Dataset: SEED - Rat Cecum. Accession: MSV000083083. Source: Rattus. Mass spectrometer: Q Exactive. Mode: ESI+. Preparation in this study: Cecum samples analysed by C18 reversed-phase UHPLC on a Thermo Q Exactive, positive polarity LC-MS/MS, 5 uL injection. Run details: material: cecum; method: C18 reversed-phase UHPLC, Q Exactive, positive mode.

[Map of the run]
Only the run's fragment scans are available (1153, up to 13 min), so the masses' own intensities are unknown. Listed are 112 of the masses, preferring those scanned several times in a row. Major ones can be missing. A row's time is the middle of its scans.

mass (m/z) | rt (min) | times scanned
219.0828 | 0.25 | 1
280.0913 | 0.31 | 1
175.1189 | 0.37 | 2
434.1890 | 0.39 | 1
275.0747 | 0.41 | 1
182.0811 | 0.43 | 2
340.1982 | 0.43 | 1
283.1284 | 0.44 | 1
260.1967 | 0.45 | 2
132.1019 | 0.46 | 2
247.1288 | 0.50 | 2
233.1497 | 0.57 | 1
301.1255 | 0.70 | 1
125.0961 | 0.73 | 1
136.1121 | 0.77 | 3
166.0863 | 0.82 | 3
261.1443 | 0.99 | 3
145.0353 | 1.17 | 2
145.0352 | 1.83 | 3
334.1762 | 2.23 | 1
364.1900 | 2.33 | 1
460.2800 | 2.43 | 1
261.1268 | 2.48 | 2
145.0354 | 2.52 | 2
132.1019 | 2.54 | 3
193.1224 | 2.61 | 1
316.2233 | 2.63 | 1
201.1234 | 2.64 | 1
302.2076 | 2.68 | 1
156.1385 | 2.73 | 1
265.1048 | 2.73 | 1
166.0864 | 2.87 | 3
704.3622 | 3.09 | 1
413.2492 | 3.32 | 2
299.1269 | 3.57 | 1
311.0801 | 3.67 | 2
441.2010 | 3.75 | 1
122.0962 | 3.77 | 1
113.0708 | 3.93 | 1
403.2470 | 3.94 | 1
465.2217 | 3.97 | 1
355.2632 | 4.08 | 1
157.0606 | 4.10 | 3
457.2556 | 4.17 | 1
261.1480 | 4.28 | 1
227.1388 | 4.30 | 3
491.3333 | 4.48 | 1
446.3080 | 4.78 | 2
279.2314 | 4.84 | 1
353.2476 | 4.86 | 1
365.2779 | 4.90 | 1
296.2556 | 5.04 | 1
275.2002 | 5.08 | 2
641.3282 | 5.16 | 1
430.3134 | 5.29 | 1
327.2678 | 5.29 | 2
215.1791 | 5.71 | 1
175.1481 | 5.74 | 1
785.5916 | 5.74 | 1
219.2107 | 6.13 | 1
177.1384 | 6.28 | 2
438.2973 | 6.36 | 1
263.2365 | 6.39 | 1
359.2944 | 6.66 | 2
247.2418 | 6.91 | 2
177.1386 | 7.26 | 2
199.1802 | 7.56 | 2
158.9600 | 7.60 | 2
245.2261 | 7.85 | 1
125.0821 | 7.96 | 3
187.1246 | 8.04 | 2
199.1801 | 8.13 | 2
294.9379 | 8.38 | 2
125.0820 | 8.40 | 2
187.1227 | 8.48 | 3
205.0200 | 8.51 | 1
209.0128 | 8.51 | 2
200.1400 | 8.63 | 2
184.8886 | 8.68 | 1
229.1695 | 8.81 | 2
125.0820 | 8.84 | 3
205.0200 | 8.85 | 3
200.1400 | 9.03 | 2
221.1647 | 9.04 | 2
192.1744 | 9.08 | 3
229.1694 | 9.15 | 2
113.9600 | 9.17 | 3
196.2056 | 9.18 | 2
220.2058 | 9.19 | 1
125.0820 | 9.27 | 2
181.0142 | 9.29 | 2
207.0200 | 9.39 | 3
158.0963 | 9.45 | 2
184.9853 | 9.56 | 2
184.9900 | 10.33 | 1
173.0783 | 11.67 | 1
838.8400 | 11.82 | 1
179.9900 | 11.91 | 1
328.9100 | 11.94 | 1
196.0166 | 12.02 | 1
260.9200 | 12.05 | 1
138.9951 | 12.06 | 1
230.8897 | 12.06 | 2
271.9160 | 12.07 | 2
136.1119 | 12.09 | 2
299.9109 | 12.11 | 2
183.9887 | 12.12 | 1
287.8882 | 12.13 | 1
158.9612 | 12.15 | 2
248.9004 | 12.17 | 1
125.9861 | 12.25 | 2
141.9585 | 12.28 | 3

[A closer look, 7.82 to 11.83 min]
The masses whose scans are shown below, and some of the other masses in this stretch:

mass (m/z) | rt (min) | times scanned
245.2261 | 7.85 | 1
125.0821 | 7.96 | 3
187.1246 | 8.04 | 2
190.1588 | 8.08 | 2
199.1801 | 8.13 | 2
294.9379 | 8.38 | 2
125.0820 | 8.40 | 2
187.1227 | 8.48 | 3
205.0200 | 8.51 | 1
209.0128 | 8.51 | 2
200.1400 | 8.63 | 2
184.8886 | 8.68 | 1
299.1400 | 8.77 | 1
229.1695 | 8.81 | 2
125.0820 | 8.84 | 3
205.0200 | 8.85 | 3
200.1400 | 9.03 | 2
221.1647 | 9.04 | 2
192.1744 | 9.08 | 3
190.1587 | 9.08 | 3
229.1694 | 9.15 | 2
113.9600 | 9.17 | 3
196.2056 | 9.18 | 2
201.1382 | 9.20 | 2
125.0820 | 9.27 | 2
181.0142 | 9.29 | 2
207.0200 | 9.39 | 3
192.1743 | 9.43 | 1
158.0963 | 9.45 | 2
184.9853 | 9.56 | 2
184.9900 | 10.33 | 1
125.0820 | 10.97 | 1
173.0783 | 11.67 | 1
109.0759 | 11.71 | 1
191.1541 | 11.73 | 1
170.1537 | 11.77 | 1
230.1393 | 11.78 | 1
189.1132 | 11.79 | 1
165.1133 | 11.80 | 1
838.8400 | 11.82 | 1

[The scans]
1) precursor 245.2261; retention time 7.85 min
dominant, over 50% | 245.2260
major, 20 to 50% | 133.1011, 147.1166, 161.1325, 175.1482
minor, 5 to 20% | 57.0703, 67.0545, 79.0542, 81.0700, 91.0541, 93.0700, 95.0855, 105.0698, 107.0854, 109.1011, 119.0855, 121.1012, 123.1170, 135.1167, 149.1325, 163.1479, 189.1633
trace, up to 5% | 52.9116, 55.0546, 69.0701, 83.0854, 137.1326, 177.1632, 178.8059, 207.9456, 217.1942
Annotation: The ion is C18H29+.
Peak formulas, by exact mass:
55.0546 C4H7+
57.0703 C4H9+
67.0545 C5H7+
69.0701 C5H9+
79.0542 C6H7+
81.0700 C6H9+
83.0854 C6H11+
91.0541 C7H7+
93.0700 C7H9+
95.0855 C7H11+
105.0698 C8H9+
107.0854 C8H11+
109.1011 C8H13+
119.0855 C9H11+
121.1012 C9H13+
123.1170 C9H15+
133.1011 C10H13+
135.1167 C10H15+
137.1326 C10H17+
147.1166 C11H15+
149.1325 C11H17+
161.1325 C12H17+
163.1479 C12H19+
175.1482 C13H19+
177.1632 C13H21+
189.1633 C14H21+
217.1942 C16H25+
245.2260 C18H29+ precursor

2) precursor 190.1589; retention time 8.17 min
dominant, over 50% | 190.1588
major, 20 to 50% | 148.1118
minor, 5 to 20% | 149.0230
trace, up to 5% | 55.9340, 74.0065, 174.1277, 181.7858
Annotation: The ion is C13H20N+.
Ranked candidates for C13H19N [M+H]+:
3,3-dimethyl-6-propan-2-yl-1,2-dihydroindole, CC(C)c1ccc2c(c1)NCC2(C)C (4%)
2-methyl-8-propan-2-yl-1,2,3,4-tetrahydroquinoline, CC1CCc2cccc(C(C)C)c2N1 (4%)
3,3-dimethyl-7-propan-2-yl-1,2-dihydroindole, CC(C)c1cccc2c1NCC2(C)C (4%)
other (88%)
Peak formulas, by exact mass:
148.1118 C10H14N+
174.1277 C12H16N+
190.1588 C13H20N+ precursor

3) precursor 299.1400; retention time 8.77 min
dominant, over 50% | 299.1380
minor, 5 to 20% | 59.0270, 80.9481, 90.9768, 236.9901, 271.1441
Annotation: Best ion formula, uncertain: C17H19N2O3+. This scan alone may not settle the call.

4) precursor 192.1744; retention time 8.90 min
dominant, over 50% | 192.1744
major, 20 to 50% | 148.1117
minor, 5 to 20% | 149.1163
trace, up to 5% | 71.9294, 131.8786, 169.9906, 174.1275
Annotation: The ion is C13H22N+.
Peak formulas, by exact mass:
148.1117 C10H14N+
192.1744 C13H22N+ precursor

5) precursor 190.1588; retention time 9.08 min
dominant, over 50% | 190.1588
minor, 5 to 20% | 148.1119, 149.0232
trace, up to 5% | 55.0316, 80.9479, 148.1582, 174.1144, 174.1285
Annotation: The ion is C13H20N+.
Ranked candidates for C13H19N [M+H]+:
3,3-dimethyl-6-propan-2-yl-1,2-dihydroindole, CC(C)c1ccc2c(c1)NCC2(C)C (4%)
2-methyl-8-propan-2-yl-1,2,3,4-tetrahydroquinoline, CC1CCc2cccc(C(C)C)c2N1 (4%)
3,3-dimethyl-7-propan-2-yl-1,2-dihydroindole, CC(C)c1cccc2c1NCC2(C)C (4%)
other (88%)
Peak formulas, by exact mass:
148.1119 C10H14N+
174.1285 C12H16N+
190.1588 C13H20N+ precursor

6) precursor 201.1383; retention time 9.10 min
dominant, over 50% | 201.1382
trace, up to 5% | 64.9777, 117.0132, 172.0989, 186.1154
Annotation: Likely formula C13H16N2 ([M+H]+, ion C13H17N2+).
Peak formulas, by exact mass:
172.0989 C11H12N2+•
186.1154 C12H14N2+•
201.1382 C13H17N2+ precursor

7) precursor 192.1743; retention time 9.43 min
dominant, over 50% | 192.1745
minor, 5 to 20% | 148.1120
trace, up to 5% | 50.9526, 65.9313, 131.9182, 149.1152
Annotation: The ion is C13H22N+.
Peak formulas, by exact mass:
148.1120 C10H14N+
192.1745 C13H22N+ precursor

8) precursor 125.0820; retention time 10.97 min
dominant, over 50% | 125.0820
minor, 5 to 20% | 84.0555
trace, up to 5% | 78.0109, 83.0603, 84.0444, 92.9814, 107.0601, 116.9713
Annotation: The ion is C5H9N4+.
Peak formulas, by exact mass:
83.0603 C4H7N2+
84.0555 C3H6N3+
125.0820 C5H9N4+ precursor

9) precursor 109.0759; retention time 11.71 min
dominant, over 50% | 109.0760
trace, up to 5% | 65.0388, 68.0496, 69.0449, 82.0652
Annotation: The ion is C6H9N2+.
Peak formulas, by exact mass:
65.0388 C5H5+
68.0496 C4H6N+
69.0449 C3H5N2+
82.0652 C5H8N+
109.0760 C6H9N2+ precursor

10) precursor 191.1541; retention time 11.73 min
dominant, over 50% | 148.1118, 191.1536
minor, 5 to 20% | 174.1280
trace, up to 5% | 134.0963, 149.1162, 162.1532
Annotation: Likely formula C12H18N2 ([M+H]+, ion C12H19N2+).
Peak formulas, by exact mass:
148.1118 C10H14N+
174.1280 C12H16N+
191.1536 C12H19N2+ precursor

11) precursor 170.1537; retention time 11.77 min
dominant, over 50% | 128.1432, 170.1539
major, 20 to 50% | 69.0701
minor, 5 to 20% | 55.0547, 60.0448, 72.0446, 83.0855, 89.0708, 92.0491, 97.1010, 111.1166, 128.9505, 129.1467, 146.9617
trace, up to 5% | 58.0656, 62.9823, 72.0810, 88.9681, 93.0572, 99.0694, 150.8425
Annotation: The ion is C10H20NO+.
Peak formulas, by exact mass:
55.0547 C4H7+
60.0448 C2H6NO+
69.0701 C5H9+
72.0446 C3H6NO+
83.0855 C6H11+
97.1010 C7H13+
111.1166 C8H15+
128.1432 C8H18N+
170.1539 C10H20NO+ precursor

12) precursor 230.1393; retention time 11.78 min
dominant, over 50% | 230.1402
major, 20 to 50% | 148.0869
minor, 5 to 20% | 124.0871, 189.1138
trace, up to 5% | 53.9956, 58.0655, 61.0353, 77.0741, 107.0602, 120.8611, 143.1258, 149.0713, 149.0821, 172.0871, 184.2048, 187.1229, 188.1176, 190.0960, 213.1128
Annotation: The ion is C12H16N5+. Likely class: Diazines.
Peak formulas, by exact mass:
58.0655 C3H8N+
107.0602 C6H7N2+
124.0871 C6H10N3+
148.0869 C8H10N3+
149.0821 C7H9N4+
172.0871 C10H10N3+
188.1176 C11H14N3+
189.1138 C10H13N4+
213.1128 C12H13N4+
230.1402 C12H16N5+ precursor

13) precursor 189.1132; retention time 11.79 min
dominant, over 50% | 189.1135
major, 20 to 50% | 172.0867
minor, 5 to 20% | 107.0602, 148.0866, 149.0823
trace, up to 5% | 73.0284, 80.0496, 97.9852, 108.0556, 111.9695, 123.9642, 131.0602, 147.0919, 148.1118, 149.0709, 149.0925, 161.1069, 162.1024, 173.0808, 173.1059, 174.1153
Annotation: The ion is C10H13N4+. Possibly formed in the source.
Peak formulas, by exact mass:
107.0602 C6H7N2+
108.0556 C5H6N3+
131.0602 C8H7N2+
147.0919 C9H11N2+
148.0866 C8H10N3+
149.0823 C7H9N4+
162.1024 C9H12N3+
172.0867 C10H10N3+
189.1135 C10H13N4+ precursor

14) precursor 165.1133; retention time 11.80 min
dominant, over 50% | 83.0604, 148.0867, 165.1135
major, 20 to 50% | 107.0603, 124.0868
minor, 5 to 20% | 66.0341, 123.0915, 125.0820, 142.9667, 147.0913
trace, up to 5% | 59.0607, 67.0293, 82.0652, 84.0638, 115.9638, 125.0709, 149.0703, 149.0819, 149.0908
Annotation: The ion is C8H13N4+.
Peak formulas, by exact mass:
66.0341 C4H4N+
83.0604 C4H7N2+
107.0603 C6H7N2+
123.0915 C7H11N2+
124.0868 C6H10N3+
125.0820 C5H9N4+
148.0867 C8H10N3+
149.0819 C7H9N4+
165.1135 C8H13N4+ precursor

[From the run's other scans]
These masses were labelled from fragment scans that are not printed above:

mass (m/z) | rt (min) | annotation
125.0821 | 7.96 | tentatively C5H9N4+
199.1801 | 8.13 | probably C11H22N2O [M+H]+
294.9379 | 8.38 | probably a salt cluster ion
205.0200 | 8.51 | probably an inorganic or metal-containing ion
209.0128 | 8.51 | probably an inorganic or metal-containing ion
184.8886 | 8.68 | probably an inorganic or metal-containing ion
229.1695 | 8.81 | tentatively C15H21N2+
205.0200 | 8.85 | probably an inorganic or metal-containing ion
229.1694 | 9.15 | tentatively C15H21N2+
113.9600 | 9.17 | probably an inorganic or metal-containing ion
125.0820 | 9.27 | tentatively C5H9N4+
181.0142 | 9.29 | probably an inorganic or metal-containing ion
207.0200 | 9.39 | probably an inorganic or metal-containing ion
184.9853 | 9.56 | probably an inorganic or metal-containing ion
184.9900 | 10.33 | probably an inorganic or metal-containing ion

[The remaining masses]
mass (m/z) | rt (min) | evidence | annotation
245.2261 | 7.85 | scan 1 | C18H29+
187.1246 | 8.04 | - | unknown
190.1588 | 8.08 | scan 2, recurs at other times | C13H20N+ (perhaps background, or a peak's tail)
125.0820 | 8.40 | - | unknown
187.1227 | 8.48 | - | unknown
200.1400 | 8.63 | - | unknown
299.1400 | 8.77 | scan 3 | tentatively C17H19N2O3+
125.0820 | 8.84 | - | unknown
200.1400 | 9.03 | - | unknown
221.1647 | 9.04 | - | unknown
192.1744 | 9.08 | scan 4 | C13H22N+
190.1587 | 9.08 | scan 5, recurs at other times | C13H20N+ (perhaps background, or a peak's tail)
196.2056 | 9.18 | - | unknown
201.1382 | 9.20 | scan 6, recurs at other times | probably C13H16N2 [M+H]+ (perhaps background, or a peak's tail)
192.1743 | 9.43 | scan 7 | C13H22N+
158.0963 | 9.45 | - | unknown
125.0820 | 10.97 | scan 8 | C5H9N4+
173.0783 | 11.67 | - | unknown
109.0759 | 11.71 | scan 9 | C6H9N2+
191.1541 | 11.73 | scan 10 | probably C12H18N2 [M+H]+
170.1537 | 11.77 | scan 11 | C10H20NO+
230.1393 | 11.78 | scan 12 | C12H16N5+
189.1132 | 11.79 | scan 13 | C10H13N4+
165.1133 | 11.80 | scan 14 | C8H13N4+
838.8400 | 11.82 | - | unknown